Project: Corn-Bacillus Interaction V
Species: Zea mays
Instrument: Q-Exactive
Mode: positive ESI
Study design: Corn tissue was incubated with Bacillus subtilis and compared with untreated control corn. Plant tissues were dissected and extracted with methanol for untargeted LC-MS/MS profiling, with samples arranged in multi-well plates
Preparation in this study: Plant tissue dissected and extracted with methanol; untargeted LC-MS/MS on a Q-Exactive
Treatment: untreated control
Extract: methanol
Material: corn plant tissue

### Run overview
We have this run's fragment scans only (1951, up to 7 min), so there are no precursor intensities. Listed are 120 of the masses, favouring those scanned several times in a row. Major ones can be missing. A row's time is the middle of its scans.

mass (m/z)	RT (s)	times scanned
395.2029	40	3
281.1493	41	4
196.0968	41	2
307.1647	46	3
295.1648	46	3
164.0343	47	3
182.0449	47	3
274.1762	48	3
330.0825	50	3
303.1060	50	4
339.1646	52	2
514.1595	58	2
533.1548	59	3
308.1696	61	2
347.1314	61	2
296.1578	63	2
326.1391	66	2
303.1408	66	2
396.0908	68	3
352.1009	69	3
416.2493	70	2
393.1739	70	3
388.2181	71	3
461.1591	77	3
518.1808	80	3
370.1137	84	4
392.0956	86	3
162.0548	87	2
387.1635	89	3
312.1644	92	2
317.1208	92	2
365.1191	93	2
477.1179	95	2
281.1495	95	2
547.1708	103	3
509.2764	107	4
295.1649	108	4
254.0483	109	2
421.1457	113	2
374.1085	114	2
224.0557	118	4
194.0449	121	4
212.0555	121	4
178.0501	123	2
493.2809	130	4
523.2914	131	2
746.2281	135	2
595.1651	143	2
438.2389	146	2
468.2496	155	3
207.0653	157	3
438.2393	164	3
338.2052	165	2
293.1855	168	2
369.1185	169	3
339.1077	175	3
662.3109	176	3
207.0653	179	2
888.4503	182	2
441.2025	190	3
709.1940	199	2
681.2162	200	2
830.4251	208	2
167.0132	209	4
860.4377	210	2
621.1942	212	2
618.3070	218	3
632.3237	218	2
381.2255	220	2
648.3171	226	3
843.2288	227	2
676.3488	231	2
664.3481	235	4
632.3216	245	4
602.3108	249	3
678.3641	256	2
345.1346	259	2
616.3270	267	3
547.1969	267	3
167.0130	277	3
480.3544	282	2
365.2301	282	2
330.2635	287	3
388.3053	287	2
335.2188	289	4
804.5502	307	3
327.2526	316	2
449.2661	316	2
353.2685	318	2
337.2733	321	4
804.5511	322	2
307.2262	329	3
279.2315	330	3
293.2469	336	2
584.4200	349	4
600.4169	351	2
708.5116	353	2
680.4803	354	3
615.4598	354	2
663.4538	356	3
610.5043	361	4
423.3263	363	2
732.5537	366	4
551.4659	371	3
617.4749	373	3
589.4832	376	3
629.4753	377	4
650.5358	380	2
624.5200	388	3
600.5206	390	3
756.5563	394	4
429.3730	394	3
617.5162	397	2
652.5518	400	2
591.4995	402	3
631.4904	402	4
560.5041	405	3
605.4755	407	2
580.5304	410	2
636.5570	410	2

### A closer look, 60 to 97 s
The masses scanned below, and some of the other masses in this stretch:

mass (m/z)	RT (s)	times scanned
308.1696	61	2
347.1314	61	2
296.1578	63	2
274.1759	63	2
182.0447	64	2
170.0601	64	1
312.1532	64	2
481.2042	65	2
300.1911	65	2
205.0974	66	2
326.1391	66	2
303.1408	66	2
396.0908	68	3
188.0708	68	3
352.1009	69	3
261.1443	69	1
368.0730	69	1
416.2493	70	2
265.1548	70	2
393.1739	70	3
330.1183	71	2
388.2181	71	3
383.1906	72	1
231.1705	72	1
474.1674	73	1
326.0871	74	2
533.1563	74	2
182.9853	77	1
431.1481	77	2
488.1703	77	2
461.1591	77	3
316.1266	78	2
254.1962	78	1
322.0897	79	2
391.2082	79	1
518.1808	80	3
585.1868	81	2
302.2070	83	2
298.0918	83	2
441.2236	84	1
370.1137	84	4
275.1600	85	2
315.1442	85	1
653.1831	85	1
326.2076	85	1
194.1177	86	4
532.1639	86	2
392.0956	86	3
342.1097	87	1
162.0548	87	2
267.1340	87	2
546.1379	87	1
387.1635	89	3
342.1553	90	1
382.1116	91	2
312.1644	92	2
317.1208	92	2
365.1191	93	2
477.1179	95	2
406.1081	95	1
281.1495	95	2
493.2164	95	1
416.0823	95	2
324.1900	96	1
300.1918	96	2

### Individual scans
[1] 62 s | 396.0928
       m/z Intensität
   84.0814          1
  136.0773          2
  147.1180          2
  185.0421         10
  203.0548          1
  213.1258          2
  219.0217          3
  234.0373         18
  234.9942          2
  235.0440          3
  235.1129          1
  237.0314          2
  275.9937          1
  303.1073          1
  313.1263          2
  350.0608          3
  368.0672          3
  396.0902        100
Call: Best ion formula, uncertain: C15H19NNaO10+.
Chance of each structure for C15H19NO10 [M+Na]+:
0.19 DIMBOA + O-Hex, COc1ccc2c(c1)OC(OC1OC(CO)C(O)C(O)C1O)C(=O)N2O
0.04 COC(=O)CC(C=CC(=O)O)=C(C#N)OC1OC(CO)C(O)C(O)C1O
0.77 something else
Fragment ions:
84.0814 C5H10N+
185.0421 C6H10NaO5+
203.0548 C8H11O6+
234.0373 C9H9NNaO5+
235.0440 C8H11O8+
303.1073 C13H19O8+
350.0608 C14H15NaO9+•
396.0902 C15H19NNaO10+ precursor

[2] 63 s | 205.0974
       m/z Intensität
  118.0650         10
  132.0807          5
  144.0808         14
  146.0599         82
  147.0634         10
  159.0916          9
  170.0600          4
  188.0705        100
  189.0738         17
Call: Level 2: Tryptophan | C11H12N2O2 | [M+H]+ | NC(Cc1c[nH]c2ccccc12)C(=O)O Ambiguous: O=C(O)CNCc1c[nH]c2ccccc12 fits too.
Fragment ions:
118.0650 C8H8N+
132.0807 C9H10N+
144.0808 C10H10N+
146.0599 C9H8NO+
159.0916 C10H11N2+
170.0600 C11H8NO+
188.0705 C11H10NO2+

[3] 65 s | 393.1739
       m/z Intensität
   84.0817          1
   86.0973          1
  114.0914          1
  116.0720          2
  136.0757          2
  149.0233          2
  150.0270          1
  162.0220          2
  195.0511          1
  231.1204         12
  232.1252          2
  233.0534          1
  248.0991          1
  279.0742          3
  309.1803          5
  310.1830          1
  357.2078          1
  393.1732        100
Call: Precursor loses C6H10O5 to 231.1204. Small ions: 86.0973 C5H12N+, 84.0817 C5H10N+.

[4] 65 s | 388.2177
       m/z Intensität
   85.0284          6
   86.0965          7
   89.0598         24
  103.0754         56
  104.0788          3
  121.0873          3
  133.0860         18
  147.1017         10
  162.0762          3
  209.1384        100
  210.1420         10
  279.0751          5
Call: Ion C15H34NO10+, likely [M+NH4]+ of C15H30O10; structure open. Likely class: Organooxygen compounds.
Chance of each structure for C15H30O10 [M+NH4]+:
0.22 COCCOCCOCCOCCOC1OC(CO)C(O)C(O)C1O (in silico)
0.78 something else
Fragment ions:
85.0284 C4H5O2+
89.0598 C4H9O2+
103.0754 C5H11O2+
133.0860 C6H13O3+
147.1017 C7H15O3+
209.1384 C9H21O5+

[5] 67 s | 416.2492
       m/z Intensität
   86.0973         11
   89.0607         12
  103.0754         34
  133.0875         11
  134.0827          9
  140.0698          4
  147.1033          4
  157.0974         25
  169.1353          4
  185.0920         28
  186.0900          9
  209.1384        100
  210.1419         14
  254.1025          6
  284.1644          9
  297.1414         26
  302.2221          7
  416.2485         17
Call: Small ions: 89.0607 C4H9O2+, 86.0973 C5H12N+.

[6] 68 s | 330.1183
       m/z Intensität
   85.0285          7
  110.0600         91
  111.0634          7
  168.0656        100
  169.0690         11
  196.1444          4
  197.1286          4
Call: Ion C14H20NO8+, likely [M+H]+ of C14H19NO8; structure open. Likely class: Organooxygen compounds.
Chance of each structure for C14H19NO8 [M+H]+:
0.17 O=C(CO)Nc1ccccc1OC1OC(CO)C(O)C(O)C1O (in silico)
0.03 O=C(CO)Nc1ccc(OC2OC(CO)C(O)C(O)C2O)cc1 (in silico)
0.80 something else
Fragment ions:
85.0285 C4H5O2+
110.0600 C6H8NO+
168.0656 C8H10NO3+

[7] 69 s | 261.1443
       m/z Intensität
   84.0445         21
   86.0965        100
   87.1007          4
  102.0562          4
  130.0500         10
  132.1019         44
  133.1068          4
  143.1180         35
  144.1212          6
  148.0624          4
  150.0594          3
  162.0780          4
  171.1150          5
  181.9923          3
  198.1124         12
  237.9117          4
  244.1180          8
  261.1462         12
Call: Ion C11H21N2O5+, likely [M+H]+ of C11H20N2O5; structure open. Likely class: Carboxylic acids and derivatives.
Chance of each structure for C11H20N2O5 [M+H]+:
0.19 gamma-Glutamylleucine, CC(C)CC(NC(=O)CCC(N)C(=O)O)C(=O)O
0.11 gamma-Glu-Ile, CCC(C)C(NC(=O)CCC(N)C(=O)O)C(=O)O
0.09 Glu-Leu, CC(C)CC(NC(=O)C(N)CCC(=O)O)C(=O)O
0.61 something else
Fragment ions:
84.0445 C4H6NO+
86.0965 C5H12N+
130.0500 C5H8NO3+
132.1019 C6H14NO2+
143.1180 C7H15N2O+
198.1124 C10H16NO3+
244.1180 C11H18NO5+
261.1462 C11H21N2O5+ precursor

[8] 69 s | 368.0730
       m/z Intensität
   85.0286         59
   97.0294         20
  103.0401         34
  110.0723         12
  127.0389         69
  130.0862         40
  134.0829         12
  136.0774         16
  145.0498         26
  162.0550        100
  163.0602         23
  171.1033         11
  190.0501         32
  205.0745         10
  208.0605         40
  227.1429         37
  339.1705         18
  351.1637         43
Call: Comes out with scan 6, and the two masses fit one molecule, C14H19NO8, as [M+H]+ there and [M+K]+ here. That would make the ion C14H19KNO8+.
Fragment ions:
85.0286 C4H5O2+
97.0294 C5H5O2+
127.0389 C6H7O3+
130.0862 C6H12NO2+
145.0498 C6H9O4+
162.0550 C9H8NO2+
171.1033 C12H13N+•
190.0501 C10H8NO3+
208.0605 C10H10NO4+

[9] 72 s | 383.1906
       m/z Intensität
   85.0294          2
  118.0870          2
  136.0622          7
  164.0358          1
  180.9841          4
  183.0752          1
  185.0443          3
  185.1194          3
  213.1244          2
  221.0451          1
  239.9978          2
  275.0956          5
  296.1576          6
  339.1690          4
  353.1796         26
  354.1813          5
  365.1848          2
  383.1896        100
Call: Ion C15H28N4NaO6+, likely [M+Na]+ of C15H28N4O6; structure open. A better scan would help confirm this.
Fragment ions:
85.0294 C4H5O2+
118.0870 C5H12NO2+
136.0622 C7H8N2O+•
183.0752 C6H12N2NaO3+
185.1194 C13H15N+•
275.0956 C7H16N4NaO6+
296.1576 C12H23N3NaO4+
353.1796 C14H26N4NaO5+
383.1896 C15H28N4NaO6+ precursor

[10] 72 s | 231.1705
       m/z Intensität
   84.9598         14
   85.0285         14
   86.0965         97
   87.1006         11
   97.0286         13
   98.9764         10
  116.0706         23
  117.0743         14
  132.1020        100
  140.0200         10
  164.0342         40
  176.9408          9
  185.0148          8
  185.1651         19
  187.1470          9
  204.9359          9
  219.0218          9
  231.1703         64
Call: Ion C11H23N2O3+, likely [M+H]+ of C11H22N2O3; structure open. Likely class: Carboxylic acids and derivatives.
Chance of each structure for C11H22N2O3 [M+H]+:
0.21 2-(5-aminopentanoylamino)-4-methylpentanoic acid, CC(C)CC(NC(=O)CCCCN)C(=O)O
0.10 Valylleucine, CC(C)CC(NC(=O)C(N)C(C)C)C(=O)O
0.69 something else
Fragment ions:
85.0285 C4H5O2+
86.0965 C5H12N+
97.0286 C5H5O2+
116.0706 C5H10NO2+
132.1020 C6H14NO2+
185.1651 C10H21N2O+
231.1703 C11H23N2O3+ precursor

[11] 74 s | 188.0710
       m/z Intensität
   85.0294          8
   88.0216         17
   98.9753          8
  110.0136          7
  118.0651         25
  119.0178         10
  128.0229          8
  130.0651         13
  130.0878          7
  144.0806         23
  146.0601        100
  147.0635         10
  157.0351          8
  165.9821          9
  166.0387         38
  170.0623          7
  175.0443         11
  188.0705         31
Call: Appears at about the same time as scan 2, and the two masses fit one molecule, C11H12N2O2, as [M+H]+ there and [M+H-NH3]+ here. The ion is then C11H10NO2+.
Fragment ions:
85.0294 C4H5O2+
118.0651 C8H8N+
130.0651 C9H8N+
144.0806 C10H10N+
146.0601 C9H8NO+
188.0705 C11H10NO2+ precursor

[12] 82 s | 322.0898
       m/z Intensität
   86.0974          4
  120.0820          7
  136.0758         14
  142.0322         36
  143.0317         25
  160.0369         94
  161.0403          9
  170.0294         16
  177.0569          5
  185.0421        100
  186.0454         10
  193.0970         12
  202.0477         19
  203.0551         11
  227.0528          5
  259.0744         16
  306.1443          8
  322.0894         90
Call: [M+Na]+ of C13H17NO7; a weak lead is anthraniloyl-O-glucose, Nc1ccccc1C(=O)OC1OC(CO)C(O)C(O)C1O or something close to it.
Chance of each structure for C13H17NO7 [M+Na]+:
0.29 anthraniloyl-O-glucose, Nc1ccccc1C(=O)OC1OC(CO)C(O)C(O)C1O
0.05 O=C(Nc1ccccc1)OC1OC(CO)C(O)C(O)C1O
0.66 something else
Fragment ions:
86.0974 C5H12N+
136.0758 C8H10NO+
143.0317 C4H8NaO4+
160.0369 C7H7NNaO2+
170.0294 C3H8NO7+
185.0421 C6H10NaO5+
202.0477 C9H9NNaO3+
203.0551 C8H11O6+
227.0528 C8H12NaO6+
322.0894 C13H17NNaO7+ precursor

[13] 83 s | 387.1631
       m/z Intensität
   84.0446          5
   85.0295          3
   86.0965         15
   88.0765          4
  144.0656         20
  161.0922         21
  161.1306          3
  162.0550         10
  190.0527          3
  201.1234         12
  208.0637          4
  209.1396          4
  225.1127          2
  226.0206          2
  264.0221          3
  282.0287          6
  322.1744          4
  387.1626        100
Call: Small ions: 144.0656 C6H10NO3+, 88.0765 C4H10NO+, 86.0965 C5H12N+, 84.0446 C4H6NO+.

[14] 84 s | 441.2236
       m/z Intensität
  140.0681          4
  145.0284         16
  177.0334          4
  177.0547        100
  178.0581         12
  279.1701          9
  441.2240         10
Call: Best ion formula, uncertain: C21H33N2O8+.
Fragment ions:
145.0284 C9H5O2+
177.0547 C10H9O3+
279.1701 C15H23N2O3+
441.2240 C21H33N2O8+ precursor

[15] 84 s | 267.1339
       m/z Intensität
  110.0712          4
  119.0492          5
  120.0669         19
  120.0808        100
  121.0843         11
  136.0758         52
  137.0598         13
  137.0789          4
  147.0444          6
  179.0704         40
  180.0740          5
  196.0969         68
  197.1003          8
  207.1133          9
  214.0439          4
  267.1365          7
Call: Ion C13H19N2O4+, likely [M+H]+ of C13H18N2O4; structure open. Likely class: Carboxylic acids and derivatives.
Fragment ions:
119.0492 C8H7O+
120.0808 C8H10N+
136.0758 C8H10NO+
137.0598 C8H9O2+
147.0444 C9H7O2+
179.0704 C10H11O3+
196.0969 C10H14NO3+
207.1133 C11H15N2O2+
267.1365 C13H19N2O4+ precursor

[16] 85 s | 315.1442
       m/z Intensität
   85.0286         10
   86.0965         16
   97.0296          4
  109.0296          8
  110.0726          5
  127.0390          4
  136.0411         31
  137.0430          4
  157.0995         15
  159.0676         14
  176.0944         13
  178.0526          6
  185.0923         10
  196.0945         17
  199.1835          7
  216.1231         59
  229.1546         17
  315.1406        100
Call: Small ions: 86.0965 C5H12N+, 85.0286 C4H5O2+.

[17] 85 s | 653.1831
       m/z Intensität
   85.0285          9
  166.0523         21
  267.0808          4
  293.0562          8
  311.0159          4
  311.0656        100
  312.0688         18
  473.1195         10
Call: Precursor loses C6H12O6 to 473.1195. Small ions: 85.0285 C4H5O2+.

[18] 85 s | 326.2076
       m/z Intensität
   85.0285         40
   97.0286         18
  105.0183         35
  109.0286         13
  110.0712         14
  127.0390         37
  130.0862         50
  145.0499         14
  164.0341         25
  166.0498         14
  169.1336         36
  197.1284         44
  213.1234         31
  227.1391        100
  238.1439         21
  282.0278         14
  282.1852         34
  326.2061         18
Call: Small ions: 105.0183 C3H5O4+, 97.0286 C5H5O2+, 85.0285 C4H5O2+. Candidate ion formulas, none certain: C16H28N3O4+ 0.35.

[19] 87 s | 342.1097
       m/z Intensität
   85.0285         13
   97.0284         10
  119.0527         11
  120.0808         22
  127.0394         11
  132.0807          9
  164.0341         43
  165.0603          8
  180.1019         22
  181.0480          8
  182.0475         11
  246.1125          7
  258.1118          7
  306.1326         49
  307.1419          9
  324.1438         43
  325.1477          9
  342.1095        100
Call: Precursor loses HCl to 306.1326. Small ions: 132.0807 C9H10N+, 127.0394 C6H7O3+, 120.0808 C8H10N+, 85.0285 C4H5O2+.

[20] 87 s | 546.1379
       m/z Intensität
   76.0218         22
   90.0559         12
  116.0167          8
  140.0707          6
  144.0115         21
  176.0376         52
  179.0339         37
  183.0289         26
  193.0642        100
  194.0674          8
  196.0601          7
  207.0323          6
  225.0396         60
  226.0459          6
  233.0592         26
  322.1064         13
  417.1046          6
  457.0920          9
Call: Small ions: 90.0559 C3H8NO2+. Candidate ion formulas, none certain: C21H28N3O12S+ 0.22.

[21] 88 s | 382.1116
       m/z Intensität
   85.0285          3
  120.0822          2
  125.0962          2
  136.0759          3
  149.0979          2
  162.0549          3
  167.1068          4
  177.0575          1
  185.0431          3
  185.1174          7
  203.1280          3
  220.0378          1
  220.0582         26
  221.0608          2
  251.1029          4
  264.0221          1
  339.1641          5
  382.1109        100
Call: Precursor loses C6H10O5 to 220.0582. Small ions: 85.0285 C4H5O2+.

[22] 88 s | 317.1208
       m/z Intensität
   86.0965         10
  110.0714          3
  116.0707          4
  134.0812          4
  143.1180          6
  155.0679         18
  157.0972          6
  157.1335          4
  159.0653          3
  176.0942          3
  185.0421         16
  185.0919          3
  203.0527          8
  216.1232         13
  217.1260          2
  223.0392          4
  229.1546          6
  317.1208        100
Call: Precursor loses C6H10O5 to 155.0679. Small ions: 134.0812 C5H12NO3+, 116.0707 C5H10NO2+, 86.0965 C5H12N+.

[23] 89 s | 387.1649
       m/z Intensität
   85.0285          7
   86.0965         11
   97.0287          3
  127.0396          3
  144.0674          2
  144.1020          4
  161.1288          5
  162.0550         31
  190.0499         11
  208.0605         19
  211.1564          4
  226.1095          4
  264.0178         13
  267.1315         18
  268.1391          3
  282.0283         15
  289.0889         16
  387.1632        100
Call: Small ions: 127.0396 C6H7O3+, 97.0287 C5H5O2+, 86.0965 C5H12N+, 85.0285 C4H5O2+.

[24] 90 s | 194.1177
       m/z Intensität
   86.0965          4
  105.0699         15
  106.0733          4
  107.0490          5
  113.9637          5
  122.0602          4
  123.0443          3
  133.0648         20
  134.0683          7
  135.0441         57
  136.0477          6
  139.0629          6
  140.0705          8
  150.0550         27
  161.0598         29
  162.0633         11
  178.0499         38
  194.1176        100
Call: Best ion formula, uncertain: C11H16NO2+.
Chance of each structure for C11H15NO2 [M+H]+:
0.13 3,4-Methylenedioxy-N-methylamphetamine (MDMA), CNC(C)Cc1ccc2c(c1)OCO2
0.87 something else
Fragment ions:
86.0965 C5H12N+
105.0699 C8H9+
107.0490 C7H7O+
122.0602 C7H8NO+
123.0443 C7H7O2+
133.0648 C9H9O+
135.0441 C8H7O2+
139.0629 C7H9NO2+•
140.0705 C7H10NO2+
150.0550 C8H8NO2+
194.1176 C11H16NO2+ precursor

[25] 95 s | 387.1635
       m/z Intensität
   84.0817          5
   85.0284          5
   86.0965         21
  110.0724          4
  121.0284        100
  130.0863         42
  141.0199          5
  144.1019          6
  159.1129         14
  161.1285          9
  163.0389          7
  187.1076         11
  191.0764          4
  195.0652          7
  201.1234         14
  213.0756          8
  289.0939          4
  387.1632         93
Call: Small ions: 86.0965 C5H12N+, 85.0284 C4H5O2+. Candidate ion formulas, none certain: C12H28N4O8P+ 0.10.

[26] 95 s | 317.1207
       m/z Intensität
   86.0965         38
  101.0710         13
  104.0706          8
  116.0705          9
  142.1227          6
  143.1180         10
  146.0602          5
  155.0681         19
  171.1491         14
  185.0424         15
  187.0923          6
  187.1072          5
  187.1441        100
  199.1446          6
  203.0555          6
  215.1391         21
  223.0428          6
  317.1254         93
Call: Precursor loses C6H10O5 to 155.0681. Small ions: 116.0705 C5H10NO2+, 104.0706 C4H10NO2+, 101.0710 C4H9N2O+, 86.0965 C5H12N+.

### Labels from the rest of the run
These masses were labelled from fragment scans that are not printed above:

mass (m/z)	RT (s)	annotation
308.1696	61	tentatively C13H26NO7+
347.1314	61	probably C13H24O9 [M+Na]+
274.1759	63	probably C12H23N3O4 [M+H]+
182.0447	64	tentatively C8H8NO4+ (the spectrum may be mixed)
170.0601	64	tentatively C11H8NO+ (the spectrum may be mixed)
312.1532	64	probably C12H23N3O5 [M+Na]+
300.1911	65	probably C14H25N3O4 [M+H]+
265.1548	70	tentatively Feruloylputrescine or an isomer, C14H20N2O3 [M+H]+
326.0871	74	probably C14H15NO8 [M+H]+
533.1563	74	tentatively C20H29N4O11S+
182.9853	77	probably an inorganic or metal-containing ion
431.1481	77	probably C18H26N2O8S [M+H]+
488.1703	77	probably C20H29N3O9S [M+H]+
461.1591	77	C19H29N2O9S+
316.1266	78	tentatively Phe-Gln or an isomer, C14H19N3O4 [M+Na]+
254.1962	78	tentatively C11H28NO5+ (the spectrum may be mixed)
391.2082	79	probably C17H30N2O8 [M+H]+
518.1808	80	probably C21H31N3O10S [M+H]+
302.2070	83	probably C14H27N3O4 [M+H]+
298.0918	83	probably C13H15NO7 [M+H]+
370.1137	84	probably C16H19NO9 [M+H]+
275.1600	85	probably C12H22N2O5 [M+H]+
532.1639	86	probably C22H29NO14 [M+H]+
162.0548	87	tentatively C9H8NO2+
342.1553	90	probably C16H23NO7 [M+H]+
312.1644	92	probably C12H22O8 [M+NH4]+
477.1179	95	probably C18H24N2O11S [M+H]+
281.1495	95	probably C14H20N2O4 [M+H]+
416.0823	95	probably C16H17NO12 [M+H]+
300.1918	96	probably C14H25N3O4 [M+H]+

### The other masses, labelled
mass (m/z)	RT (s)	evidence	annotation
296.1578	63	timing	probably [M+Na]+ of the molecule that gives 274.1759 (C12H23N3O4)
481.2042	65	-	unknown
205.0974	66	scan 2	putatively Tryptophan or an isomer, C11H12N2O2 [M+H]+
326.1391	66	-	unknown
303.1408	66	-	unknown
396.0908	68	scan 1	tentatively C15H19NNaO10+
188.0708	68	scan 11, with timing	probably [M+H-NH3]+ of the molecule that gives 205.0974 (putatively Tryptophan or an isomer)
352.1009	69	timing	probably [M+Na]+ of the molecule that gives 330.1183 (C14H19NO8)
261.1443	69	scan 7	probably C11H20N2O5 [M+H]+
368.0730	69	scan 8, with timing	probably [M+K]+ of the molecule that gives 330.1183 (C14H19NO8)
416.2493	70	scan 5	unknown
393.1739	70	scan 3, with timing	probably [M+Na]+ of the molecule that gives 388.2181 (C15H30O10)
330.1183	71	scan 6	probably C14H19NO8 [M+H]+
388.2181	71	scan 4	probably C15H30O10 [M+NH4]+
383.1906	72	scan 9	probably C15H28N4O6 [M+Na]+
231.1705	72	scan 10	probably C11H22N2O3 [M+H]+
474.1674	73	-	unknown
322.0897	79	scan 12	tentatively anthraniloyl-O-glucose or an isomer, C13H17NO7 [M+Na]+
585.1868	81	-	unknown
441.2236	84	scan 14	tentatively C21H33N2O8+
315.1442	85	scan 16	unknown
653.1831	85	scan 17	unknown
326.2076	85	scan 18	unknown
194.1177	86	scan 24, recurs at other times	tentatively C11H16NO2+ (perhaps background, or a peak's tail)
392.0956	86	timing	probably [M+Na]+ of the molecule that gives 370.1137 (C16H19NO9)
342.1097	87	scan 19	unknown
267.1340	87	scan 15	probably C13H18N2O4 [M+H]+
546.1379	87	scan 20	unknown
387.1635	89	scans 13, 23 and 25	unknown
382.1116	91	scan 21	unknown
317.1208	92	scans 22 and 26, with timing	probably [M+Na]+ of the molecule that gives 312.1644 (C12H22O8)
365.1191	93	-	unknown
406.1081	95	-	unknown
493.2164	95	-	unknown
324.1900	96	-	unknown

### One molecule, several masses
- At 63 s, 2 masses probably come from one molecule, C12H23N3O4: 274.1759 [M+H]+ and 296.1578 [M+Na]+.
- At 66 s, 2 masses probably come from one molecule, putatively Tryptophan or an isomer (C11H12N2O2): 205.0974 [M+H]+ and 188.0708 [M+H-NH3]+.
- At 71 s, 3 masses probably come from one molecule, C14H19NO8: 330.1183 [M+H]+, 352.1009 [M+Na]+ and 368.0730 [M+K]+.
- At 71 s, 2 masses probably come from one molecule, C15H30O10: 388.2181 [M+NH4]+ and 393.1739 [M+Na]+.
- At 84 s, 2 masses probably come from one molecule, C16H19NO9: 370.1137 [M+H]+ and 392.0956 [M+Na]+.
- At 92 s, 2 masses probably come from one molecule, C12H22O8: 312.1644 [M+NH4]+ and 317.1208 [M+Na]+.